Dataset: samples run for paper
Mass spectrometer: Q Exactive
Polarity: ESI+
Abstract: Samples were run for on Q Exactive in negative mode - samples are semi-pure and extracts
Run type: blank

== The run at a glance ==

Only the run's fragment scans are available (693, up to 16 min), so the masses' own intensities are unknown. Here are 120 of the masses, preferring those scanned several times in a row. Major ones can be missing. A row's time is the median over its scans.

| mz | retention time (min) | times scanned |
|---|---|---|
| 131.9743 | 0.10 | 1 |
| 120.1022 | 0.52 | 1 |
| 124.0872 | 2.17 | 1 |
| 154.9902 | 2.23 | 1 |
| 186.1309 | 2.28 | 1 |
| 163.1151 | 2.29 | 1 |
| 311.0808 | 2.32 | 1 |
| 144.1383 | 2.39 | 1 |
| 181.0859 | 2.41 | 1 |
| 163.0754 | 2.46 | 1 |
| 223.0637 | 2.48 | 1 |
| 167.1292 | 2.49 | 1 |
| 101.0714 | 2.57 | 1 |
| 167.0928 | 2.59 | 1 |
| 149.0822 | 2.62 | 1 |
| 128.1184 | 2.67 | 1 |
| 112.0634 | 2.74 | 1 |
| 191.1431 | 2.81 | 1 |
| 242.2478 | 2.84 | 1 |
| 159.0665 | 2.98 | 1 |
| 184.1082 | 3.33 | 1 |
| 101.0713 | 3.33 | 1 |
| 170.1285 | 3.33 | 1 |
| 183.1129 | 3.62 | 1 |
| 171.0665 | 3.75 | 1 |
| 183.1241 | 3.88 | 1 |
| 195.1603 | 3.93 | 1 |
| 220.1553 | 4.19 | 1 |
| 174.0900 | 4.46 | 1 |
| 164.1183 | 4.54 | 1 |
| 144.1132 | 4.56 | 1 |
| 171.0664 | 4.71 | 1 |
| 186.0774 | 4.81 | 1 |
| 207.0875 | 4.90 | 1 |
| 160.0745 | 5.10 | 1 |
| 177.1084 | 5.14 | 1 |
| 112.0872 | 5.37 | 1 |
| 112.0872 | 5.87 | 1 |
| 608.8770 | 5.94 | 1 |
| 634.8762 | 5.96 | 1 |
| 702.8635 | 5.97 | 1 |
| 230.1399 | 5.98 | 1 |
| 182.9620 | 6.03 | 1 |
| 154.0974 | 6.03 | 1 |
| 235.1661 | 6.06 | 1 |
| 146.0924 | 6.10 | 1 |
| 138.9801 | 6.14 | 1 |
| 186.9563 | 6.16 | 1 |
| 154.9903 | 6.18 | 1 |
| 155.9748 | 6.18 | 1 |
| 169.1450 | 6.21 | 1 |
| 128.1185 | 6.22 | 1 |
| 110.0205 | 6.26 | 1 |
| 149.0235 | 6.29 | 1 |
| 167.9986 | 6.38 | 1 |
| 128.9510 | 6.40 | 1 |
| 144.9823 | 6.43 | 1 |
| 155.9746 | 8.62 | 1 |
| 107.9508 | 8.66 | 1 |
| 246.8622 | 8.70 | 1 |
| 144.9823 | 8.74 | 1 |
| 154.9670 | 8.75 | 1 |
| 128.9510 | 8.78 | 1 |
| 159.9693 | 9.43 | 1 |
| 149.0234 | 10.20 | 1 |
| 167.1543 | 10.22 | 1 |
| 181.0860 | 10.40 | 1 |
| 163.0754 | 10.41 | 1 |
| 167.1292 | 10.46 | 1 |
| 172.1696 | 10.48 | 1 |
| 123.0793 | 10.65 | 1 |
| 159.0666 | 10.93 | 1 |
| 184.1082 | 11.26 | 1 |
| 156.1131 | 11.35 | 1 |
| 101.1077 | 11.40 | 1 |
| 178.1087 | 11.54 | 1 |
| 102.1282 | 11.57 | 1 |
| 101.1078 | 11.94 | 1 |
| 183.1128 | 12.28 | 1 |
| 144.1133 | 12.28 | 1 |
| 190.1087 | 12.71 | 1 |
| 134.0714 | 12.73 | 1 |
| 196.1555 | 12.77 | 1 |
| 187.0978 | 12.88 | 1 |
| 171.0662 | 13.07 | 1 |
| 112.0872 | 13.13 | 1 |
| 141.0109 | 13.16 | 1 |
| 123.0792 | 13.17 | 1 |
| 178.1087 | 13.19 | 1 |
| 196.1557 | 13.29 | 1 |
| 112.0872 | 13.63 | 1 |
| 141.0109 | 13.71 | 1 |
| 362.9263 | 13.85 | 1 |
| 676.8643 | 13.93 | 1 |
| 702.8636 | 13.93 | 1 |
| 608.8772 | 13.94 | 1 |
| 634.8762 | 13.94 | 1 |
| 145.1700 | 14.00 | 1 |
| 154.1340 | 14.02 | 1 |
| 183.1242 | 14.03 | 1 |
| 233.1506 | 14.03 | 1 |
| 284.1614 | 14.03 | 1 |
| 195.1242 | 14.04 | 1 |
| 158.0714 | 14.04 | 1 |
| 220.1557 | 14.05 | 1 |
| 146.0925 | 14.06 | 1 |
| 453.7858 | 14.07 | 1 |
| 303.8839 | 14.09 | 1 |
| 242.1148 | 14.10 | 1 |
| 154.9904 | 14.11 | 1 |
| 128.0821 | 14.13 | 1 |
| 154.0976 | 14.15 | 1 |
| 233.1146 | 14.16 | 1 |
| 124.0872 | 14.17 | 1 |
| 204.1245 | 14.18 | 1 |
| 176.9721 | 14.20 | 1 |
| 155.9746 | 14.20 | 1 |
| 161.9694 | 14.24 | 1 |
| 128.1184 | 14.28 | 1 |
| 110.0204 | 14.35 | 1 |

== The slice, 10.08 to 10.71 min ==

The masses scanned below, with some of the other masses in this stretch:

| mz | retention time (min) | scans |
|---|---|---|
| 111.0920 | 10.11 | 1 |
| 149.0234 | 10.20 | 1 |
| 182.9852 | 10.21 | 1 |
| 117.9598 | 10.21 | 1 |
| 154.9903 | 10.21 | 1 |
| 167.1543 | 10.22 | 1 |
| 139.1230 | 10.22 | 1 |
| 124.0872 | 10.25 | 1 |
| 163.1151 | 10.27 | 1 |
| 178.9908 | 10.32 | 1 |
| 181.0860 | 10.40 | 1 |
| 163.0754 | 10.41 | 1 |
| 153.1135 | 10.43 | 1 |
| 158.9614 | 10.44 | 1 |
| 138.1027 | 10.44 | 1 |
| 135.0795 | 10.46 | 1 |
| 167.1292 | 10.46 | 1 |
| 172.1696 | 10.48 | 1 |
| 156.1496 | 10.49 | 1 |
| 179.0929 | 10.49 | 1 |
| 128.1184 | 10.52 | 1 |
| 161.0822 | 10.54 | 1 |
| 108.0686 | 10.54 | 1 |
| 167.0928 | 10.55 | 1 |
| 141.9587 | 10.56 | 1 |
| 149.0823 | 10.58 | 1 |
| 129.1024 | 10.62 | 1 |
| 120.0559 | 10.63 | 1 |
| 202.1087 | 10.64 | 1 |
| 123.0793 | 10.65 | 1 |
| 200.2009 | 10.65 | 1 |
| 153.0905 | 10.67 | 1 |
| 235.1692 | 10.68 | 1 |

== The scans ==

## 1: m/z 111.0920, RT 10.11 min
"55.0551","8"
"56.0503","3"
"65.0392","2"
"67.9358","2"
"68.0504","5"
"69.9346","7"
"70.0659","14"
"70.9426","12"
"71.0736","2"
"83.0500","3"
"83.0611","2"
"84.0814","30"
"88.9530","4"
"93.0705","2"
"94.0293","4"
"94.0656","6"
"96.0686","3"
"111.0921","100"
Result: Ion formula C6H11N2+; adduct and structure open.
Annotated peaks: 55.0551: C4H7+ (C2H4N2 lost); 56.0503: C3H6N+ (C3H5N lost); 65.0392: C5H5+ (CH6N2 lost); 68.0504: C4H6N+ (C2H5N lost); 70.0659: C4H8N+ (C2H3N lost); 83.0611: C4H7N2+ (C2H4 lost); 84.0814: C5H10N+ (HCN lost); 94.0656: C6H8N+ (NH3 lost); 111.0921: C6H11N2+ precursor

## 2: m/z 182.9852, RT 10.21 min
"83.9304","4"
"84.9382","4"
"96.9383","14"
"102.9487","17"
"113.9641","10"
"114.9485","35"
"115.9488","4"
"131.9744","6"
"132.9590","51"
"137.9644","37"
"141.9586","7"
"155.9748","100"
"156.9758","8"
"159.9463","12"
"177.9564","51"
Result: Likely inorganic or metal-containing ion.

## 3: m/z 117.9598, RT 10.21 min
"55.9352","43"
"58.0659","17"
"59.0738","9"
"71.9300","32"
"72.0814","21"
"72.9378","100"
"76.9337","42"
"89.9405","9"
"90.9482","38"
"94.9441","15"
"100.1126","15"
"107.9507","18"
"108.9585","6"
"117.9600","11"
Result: Likely inorganic or metal-containing ion.

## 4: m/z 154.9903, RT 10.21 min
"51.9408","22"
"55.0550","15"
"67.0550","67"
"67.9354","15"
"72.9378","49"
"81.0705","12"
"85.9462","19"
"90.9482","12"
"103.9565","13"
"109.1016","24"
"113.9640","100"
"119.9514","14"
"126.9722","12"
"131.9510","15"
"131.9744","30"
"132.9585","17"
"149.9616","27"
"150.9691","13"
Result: Probably not a sample metabolite as such: iron adduct ion, FeC4H7N2O+.

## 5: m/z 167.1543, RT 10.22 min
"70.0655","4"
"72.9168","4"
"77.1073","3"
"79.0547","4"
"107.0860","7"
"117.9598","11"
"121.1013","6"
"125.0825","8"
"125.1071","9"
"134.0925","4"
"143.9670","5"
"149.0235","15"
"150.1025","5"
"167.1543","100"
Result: Tentative composition C10H19N2+. This scan alone may not settle the call.

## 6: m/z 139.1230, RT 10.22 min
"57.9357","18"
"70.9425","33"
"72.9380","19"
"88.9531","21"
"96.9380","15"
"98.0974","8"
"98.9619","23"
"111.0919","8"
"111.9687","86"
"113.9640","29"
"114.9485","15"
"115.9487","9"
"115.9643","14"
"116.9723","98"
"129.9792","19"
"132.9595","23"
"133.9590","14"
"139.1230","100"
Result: Tentative composition C8H15N2+. The call may need more than this one scan. Much of the strong signal is not assigned to this ion.

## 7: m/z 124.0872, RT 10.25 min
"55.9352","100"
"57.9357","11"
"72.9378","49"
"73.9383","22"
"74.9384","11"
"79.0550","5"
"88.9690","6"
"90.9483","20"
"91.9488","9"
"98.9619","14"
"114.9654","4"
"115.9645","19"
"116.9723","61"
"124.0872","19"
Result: Likely inorganic or metal-containing ion.

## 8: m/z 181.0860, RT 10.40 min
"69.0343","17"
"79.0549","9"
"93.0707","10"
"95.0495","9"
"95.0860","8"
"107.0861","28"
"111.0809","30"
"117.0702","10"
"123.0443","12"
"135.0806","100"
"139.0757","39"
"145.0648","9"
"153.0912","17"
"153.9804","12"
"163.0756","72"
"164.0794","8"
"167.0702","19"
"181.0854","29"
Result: Likely formula C10H12O3 ([M+H]+, ion C10H13O3+).
Annotated peaks: 69.0343: C4H5O+ (C6H8O2 lost); 79.0549: C6H7+ (C4H6O3 lost); 93.0707: C7H9+ (C3H4O3 lost); 95.0495: C6H7O+ (C4H6O2 lost); 95.0860: C7H11+ (C3H2O3 lost); 107.0861: C8H11+ (C2H2O3 lost); 111.0809: C7H11O+ (C3H2O2 lost); 117.0702: C9H9+ (CH2O2 + H2O lost); 123.0443: C7H7O2+ (C3H6O lost); 135.0806: C9H11O+ (CH2O2 lost); 139.0757: C8H11O2+ (C2H2O lost); 145.0648: C10H9O+ (2 H2O lost); 153.0912: C9H13O2+ (CO lost); 163.0756: C10H11O2+ (H2O lost); 167.0702: C9H11O3+ (CH2 lost); 181.0854: C10H13O3+ precursor

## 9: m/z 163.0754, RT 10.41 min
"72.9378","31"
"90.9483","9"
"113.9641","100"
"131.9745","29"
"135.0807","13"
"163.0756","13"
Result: Tentative composition C10H11O2+. Much of the strong signal is not assigned to this ion.

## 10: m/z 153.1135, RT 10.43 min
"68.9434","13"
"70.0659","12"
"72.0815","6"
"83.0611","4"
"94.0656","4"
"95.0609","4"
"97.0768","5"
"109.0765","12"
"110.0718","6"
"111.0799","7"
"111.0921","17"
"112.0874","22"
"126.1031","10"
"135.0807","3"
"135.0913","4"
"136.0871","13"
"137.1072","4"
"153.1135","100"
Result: Ion formula C7H13N4+; adduct and structure open.
Annotated peaks: 70.0659: C4H8N+ (C3H5N3 lost); 72.0815: C4H10N+ (C3H3N3 lost); 83.0611: C4H7N2+ (C3H6N2 lost); 94.0656: C6H8N+ (CH5N3 lost); 95.0609: C5H7N2+ (C2H6N2 lost); 97.0768: C5H9N2+ (C2H4N2 lost); 109.0765: C6H9N2+ (CH4N2 lost); 110.0718: C5H8N3+ (C2H5N lost); 111.0921: C6H11N2+ (CH2N2 lost); 112.0874: C5H10N3+ (C2H3N lost); 126.1031: C6H12N3+ (HCN lost); 136.0871: C7H10N3+ (NH3 lost); 153.1135: C7H13N4+ precursor

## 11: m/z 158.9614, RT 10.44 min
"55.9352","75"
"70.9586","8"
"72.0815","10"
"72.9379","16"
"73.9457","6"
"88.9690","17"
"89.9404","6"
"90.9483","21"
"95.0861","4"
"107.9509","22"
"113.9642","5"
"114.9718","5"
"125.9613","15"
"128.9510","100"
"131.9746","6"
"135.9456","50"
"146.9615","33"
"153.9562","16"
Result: Likely salt cluster ion.

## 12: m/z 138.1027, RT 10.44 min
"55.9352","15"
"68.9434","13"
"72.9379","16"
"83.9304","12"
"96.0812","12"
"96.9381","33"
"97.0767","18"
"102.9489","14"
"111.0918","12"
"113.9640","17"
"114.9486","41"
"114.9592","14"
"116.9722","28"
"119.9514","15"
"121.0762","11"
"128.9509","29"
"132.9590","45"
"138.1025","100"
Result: Tentative composition C7H12N3+. Much of the strong signal is not assigned to this ion.

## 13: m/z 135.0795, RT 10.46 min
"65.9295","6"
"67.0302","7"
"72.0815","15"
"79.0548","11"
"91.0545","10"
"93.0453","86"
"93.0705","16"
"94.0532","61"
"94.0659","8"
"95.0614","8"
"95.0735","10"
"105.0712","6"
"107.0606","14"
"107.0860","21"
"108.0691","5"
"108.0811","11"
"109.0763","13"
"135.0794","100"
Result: Ion formula C9H11O+; adduct and structure open. Possibly formed in the source.

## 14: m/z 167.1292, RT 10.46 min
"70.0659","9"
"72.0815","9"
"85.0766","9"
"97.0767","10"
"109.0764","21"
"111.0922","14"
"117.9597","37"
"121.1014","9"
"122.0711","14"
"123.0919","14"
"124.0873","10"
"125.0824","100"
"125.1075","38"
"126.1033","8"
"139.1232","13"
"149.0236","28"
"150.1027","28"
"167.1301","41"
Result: Likely formula C8H14N4 ([M+H]+, ion C8H15N4+).
Annotated peaks: 70.0659: C4H8N+ (C4H7N3 lost); 72.0815: C4H10N+ (C4H5N3 lost); 85.0766: C4H9N2+ (C4H6N2 lost); 97.0767: C5H9N2+ (C3H6N2 lost); 109.0764: C6H9N2+ (C2H6N2 lost); 111.0922: C6H11N2+ (C2H4N2 lost); 122.0711: C6H8N3+ (C2H7N lost); 123.0919: C7H11N2+ (CH4N2 lost); 124.0873: C6H10N3+ (C2H5N lost); 125.0824: C5H9N4+ (C3H6 lost); 125.1075: C7H13N2+ (CH2N2 lost); 126.1033: C6H12N3+ (C2H3N lost); 150.1027: C8H12N3+ (NH3 lost); 167.1301: C8H15N4+ precursor

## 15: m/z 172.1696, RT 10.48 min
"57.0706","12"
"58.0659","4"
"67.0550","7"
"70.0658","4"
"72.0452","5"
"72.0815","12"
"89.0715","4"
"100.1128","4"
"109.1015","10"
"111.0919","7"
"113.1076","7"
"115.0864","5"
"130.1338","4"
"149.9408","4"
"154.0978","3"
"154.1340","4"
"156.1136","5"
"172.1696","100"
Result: Likely formula C10H21NO ([M+H]+, ion C10H22NO+).
Annotated peaks: 57.0706: C4H9+ (C6H13NO lost); 58.0659: C3H8N+ (C7H14O lost); 67.0550: C5H7+; 70.0658: C4H8N+ (C6H14O lost); 72.0452: C3H6NO+ (C7H16 lost); 72.0815: C4H10N+ (C6H12O lost); 100.1128: C6H14N+ (C4H8O lost); 109.1015: C8H13+; 172.1696: C10H22NO+ precursor

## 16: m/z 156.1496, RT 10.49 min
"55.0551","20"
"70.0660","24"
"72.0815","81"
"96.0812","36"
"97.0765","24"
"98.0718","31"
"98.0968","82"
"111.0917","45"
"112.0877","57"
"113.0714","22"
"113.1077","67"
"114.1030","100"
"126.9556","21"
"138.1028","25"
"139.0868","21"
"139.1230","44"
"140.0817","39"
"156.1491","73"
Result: Likely formula C8H17N3 ([M+H]+, ion C8H18N3+).
Annotated peaks: 55.0551: C4H7+ (C4H11N3 lost); 70.0660: C4H8N+ (C4H10N2 lost); 72.0815: C4H10N+ (C4H8N2 lost); 96.0812: C6H10N+ (C2H8N2 lost); 97.0765: C5H9N2+ (C3H9N lost); 98.0718: C4H8N3+ (C4H10 lost); 98.0968: C6H12N+ (C2H6N2 lost); 111.0917: C6H11N2+ (C2H7N lost); 112.0877: C5H10N3+ (C3H8 lost); 113.1077: C6H13N2+ (C2H5N lost); 114.1030: C5H12N3+ (C3H6 lost); 139.1230: C8H15N2+ (NH3 lost); 156.1491: C8H18N3+ precursor

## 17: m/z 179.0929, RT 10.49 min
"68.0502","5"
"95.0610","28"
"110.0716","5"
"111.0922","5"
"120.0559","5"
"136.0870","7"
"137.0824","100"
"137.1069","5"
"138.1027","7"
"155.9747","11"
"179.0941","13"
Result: Likely formula C8H10N4O ([M+H]+, ion C8H11N4O+).
Annotated peaks: 68.0502: C4H6N+ (C4H5N3O lost); 95.0610: C5H7N2+ (C3H4N2O lost); 110.0716: C5H8N3+ (C3H3NO lost); 111.0922: C6H11N2+ (C2N2O lost); 120.0559: C6H6N3+ (C2H5NO lost); 136.0870: C7H10N3+ (HNCO lost); 137.0824: C6H9N4+ (C2H2O lost); 179.0941: C8H11N4O+ precursor

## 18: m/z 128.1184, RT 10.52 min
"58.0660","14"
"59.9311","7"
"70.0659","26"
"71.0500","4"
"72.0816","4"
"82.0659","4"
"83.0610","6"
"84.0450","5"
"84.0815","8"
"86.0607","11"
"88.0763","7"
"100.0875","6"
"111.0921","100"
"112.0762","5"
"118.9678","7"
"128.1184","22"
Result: Likely formula C6H13N3 ([M+H]+, ion C6H14N3+).
Annotated peaks: 58.0660: C3H8N+ (C3H6N2 lost); 70.0659: C4H8N+ (C2H6N2 lost); 72.0816: C4H10N+ (C2H4N2 lost); 82.0659: C5H8N+ (CH6N2 lost); 83.0610: C4H7N2+ (C2H7N lost); 84.0815: C5H10N+ (CH4N2 lost); 100.0875: C4H10N3+ (C2H4 lost); 111.0921: C6H11N2+ (NH3 lost); 128.1184: C6H14N3+ precursor

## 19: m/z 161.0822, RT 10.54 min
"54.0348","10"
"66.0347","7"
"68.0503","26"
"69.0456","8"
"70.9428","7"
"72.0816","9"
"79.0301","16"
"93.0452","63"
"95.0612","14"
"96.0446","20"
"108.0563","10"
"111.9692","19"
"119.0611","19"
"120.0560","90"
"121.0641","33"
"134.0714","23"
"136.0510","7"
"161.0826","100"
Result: Ion formula C8H9N4+; adduct and structure open.
Annotated peaks: 54.0348: C3H4N+ (C5H5N3 lost); 66.0347: C4H4N+ (C4H5N3 lost); 68.0503: C4H6N+ (C4H3N3 lost); 69.0456: C3H5N2+ (C5H4N2 lost); 79.0301: C4H3N2+ (C4H6N2 lost); 93.0452: C5H5N2+ (C3H4N2 lost); 95.0612: C5H7N2+ (C3H2N2 lost); 108.0563: C5H6N3+ (C3H3N lost); 119.0611: C7H7N2+ (CH2N2 lost); 120.0560: C6H6N3+ (C2H3N lost); 134.0714: C7H8N3+ (HCN lost); 161.0826: C8H9N4+ precursor

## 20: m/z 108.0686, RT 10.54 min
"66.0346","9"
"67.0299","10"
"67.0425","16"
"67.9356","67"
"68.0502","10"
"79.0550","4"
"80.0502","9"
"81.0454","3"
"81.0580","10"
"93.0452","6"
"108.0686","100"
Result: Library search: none. Formula: undetermined. Losses from the precursor: HCN to 81.0580. Small ions: 67.0299 C3H3N2+.

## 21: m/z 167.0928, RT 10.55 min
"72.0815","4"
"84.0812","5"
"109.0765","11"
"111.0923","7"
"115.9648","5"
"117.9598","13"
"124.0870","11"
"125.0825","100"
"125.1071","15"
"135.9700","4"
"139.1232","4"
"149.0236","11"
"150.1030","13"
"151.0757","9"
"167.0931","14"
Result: Likely formula C7H10N4O ([M+H]+, ion C7H11N4O+). Likely class: Organonitrogen compounds. This scan alone may not settle the call.
Ranked candidates for C7H10N4O [M+H]+: CC(=O)Nc1nc(C)nc(C)n1 (in silico) (7%); CC(=O)Nc1nnc(C)c(C)n1 (in silico) (4%); N-(4-amino-2-methylpyrimidin-5-yl)acetamide, CC(=O)Nc1cnc(C)nc1N (3%); none of these (86%)
Annotated peaks: 72.0815: C4H10N+ (C3HN3O lost); 84.0812: C5H10N+ (C2HN3O lost); 109.0765: C6H9N2+ (CH2N2O lost); 111.0923: C6H11N2+ (CN2O lost); 124.0870: C6H10N3+ (HNCO lost); 125.0825: C5H9N4+ (C2H2O lost); 167.0931: C7H11N4O+ precursor

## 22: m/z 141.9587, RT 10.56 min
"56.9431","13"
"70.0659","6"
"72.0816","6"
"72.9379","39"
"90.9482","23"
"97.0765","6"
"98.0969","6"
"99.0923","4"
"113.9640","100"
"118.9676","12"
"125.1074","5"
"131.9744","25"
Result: Likely inorganic or metal-containing ion.

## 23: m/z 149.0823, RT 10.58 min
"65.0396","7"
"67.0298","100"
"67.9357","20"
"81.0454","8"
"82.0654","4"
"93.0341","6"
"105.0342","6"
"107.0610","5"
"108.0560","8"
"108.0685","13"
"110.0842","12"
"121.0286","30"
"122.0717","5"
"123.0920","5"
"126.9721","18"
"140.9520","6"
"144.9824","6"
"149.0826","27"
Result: Ion formula C7H9N4+; adduct and structure open. This scan alone may not settle the call.
Ranked candidates for C7H8N4 [M+H]+: (2,6-dimethylpyrimidin-4-yl)cyanamide, Cc1cc(NC#N)nc(C)n1 (33%); 5,7-dimethyl-[1,2,4]triazolo[1,5-a]pyrimidine, Cc1cc(C)n2ncnc2n1 (7%); (4,6-Dimethylpyrimidin-2-yl)cyanamide, Cc1cc(C)nc(NC#N)n1 (5%); none of these (55%)
Annotated peaks: 65.0396: C5H5+ (C2H4N4 lost); 67.0298: C3H3N2+ (C4H6N2 lost); 81.0454: C4H5N2+ (C3H4N2 lost); 82.0654: C5H8N+ (C2HN3 lost); 107.0610: C6H7N2+ (CH2N2 lost); 108.0560: C5H6N3+ (C2H3N lost); 122.0717: C6H8N3+ (HCN lost); 149.0826: C7H9N4+ precursor

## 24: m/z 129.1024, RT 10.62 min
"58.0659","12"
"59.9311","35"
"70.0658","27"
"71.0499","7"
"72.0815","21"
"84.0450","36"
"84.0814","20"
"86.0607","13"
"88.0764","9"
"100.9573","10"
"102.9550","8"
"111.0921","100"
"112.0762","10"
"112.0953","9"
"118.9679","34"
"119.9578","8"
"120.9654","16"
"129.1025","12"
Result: Likely formula C6H12N2O ([M+H]+, ion C6H13N2O+).
Annotated peaks: 58.0659: C3H8N+ (C3H5NO lost); 70.0658: C4H8N+ (C2H5NO lost); 71.0499: C4H7O+ (C2H6N2 lost); 72.0815: C4H10N+ (C2H3NO lost); 84.0450: C4H6NO+ (C2H7N lost); 84.0814: C5H10N+ (CH3NO lost); 86.0607: C4H8NO+ (C2H5N lost); 88.0764: C4H10NO+ (C2H3N lost); 111.0921: C6H11N2+ (H2O lost); 112.0762: C6H10NO+ (NH3 lost); 129.1025: C6H13N2O+ precursor

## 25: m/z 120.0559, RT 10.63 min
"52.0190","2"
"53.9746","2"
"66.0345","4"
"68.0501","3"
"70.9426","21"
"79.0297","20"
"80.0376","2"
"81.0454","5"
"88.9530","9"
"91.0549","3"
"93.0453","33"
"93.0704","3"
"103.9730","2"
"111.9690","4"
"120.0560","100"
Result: Ion formula C6H6N3+; adduct and structure open.
Annotated peaks: 52.0190: C3H2N+ (C3H4N2 lost); 66.0345: C4H4N+ (C2H2N2 lost); 79.0297: C4H3N2+ (C2H3N lost); 81.0454: C4H5N2+ (C2HN lost); 93.0453: C5H5N2+ (HCN lost); 120.0560: C6H6N3+ precursor

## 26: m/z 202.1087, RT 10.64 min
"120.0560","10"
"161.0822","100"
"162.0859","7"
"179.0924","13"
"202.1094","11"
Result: Ion formula C10H12N5+; adduct and structure open.
Annotated peaks: 120.0560: C6H6N3+ (C4H6N2 lost); 161.0822: C8H9N4+ (C2H3N lost); 202.1094: C10H12N5+ precursor

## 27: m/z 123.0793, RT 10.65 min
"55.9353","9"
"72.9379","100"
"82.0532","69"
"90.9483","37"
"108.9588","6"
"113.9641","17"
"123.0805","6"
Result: Tentative composition C8H11O+. The call may need more than this one scan. Much of the strong signal is not assigned to this ion.

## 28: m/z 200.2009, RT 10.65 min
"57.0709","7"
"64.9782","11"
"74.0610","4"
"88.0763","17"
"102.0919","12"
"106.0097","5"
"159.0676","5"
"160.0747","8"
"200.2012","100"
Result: [M+H]+ of C12H25NO; probably Dodecanamide, CCCCCCCCCCCC(N)=O or a near isomer.
Annotated peaks: 57.0709: C4H9+ (C8H17NO lost); 74.0610: C3H8NO+ (C9H18 lost); 88.0763: C4H10NO+ (C8H16 lost); 102.0919: C5H12NO+ (C7H14 lost); 200.2012: C12H26NO+ precursor

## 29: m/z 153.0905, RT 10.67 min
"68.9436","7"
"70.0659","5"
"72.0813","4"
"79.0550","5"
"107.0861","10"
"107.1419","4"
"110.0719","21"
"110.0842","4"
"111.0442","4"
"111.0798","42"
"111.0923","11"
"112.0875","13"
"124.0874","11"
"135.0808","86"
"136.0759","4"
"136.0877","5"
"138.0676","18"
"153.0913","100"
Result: Ion formula C9H13O2+; adduct and structure open.
Annotated peaks: 79.0550: C6H7+ (C3H6O2 lost); 107.0861: C8H11+ (CH2O2 lost); 111.0442: C6H7O2+ (C3H6 lost); 111.0798: C7H11O+ (C2H2O lost); 135.0808: C9H11O+ (H2O lost); 153.0913: C9H13O2+ precursor

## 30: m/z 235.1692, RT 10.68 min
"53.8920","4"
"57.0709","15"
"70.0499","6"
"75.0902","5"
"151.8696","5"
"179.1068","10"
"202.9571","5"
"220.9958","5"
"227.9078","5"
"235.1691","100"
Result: Tentatively 3,5-Ditert-butyl-4-hydroxybenzaldehyde, CC(C)(C)c1cc(C=O)cc(C(C)(C)C)c1O (C15H22O2, [M+H]+).

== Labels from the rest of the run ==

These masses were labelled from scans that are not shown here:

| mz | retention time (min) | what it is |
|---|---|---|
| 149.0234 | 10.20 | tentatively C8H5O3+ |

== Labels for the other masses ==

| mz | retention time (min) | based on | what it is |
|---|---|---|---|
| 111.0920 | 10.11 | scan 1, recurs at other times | C6H11N2+ (perhaps background, or a peak's tail) |
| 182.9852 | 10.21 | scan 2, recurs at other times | probably an inorganic or metal-containing ion (perhaps background, or a peak's tail) |
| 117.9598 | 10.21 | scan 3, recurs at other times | probably an inorganic or metal-containing ion (perhaps background, or a peak's tail) |
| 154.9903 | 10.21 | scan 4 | probably an iron adduct ion |
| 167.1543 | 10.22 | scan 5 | tentatively C10H19N2+ |
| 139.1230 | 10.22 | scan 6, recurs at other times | tentatively C8H15N2+ (the spectrum may be mixed) (perhaps background, or a peak's tail) |
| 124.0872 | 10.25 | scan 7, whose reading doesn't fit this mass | not assigned |
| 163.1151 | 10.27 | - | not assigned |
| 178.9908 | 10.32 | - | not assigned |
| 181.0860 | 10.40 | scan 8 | probably C10H12O3 [M+H]+ |
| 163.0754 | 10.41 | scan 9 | tentatively C10H11O2+ (the spectrum may be mixed) |
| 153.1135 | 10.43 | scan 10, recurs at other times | C7H13N4+ (perhaps background, or a peak's tail) |
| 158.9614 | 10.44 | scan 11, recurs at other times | probably a salt cluster ion (perhaps background, or a peak's tail) |
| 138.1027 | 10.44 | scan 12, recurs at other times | tentatively C7H12N3+ (the spectrum may be mixed) (perhaps background, or a peak's tail) |
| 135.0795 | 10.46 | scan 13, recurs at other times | probably C9H11O+ (perhaps background, or a peak's tail) |
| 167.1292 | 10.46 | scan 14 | probably C8H14N4 [M+H]+ |
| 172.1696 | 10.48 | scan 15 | probably C10H21NO [M+H]+ |
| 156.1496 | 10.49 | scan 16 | probably C8H17N3 [M+H]+ |
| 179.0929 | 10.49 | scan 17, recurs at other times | probably C8H10N4O [M+H]+ (perhaps background, or a peak's tail) |
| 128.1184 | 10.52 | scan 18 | probably C6H13N3 [M+H]+ |
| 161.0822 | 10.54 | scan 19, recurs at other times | C8H9N4+ (perhaps background, or a peak's tail) |
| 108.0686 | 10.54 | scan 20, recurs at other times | not assigned (perhaps background, or a peak's tail) |
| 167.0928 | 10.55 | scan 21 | probably C7H10N4O [M+H]+ |
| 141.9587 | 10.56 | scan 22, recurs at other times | probably an inorganic or metal-containing ion (perhaps background, or a peak's tail) |
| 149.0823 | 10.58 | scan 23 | probably C7H9N4+ |
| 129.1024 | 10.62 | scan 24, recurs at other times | probably C6H12N2O [M+H]+ (perhaps background, or a peak's tail) |
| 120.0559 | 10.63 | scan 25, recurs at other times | C6H6N3+ (perhaps background, or a peak's tail) |
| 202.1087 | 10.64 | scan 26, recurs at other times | C10H12N5+ (perhaps background, or a peak's tail) |
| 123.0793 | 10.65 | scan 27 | tentatively C8H11O+ (the spectrum may be mixed) |
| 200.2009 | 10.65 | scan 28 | likely Dodecanamide or an isomer, C12H25NO [M+H]+, usually a lab contaminant |
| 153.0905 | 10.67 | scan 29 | C9H13O2+ |
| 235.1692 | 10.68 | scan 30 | tentatively 3,5-Ditert-butyl-4-hydroxybenzaldehyde, C15H22O2 [M+H]+, usually a lab contaminant |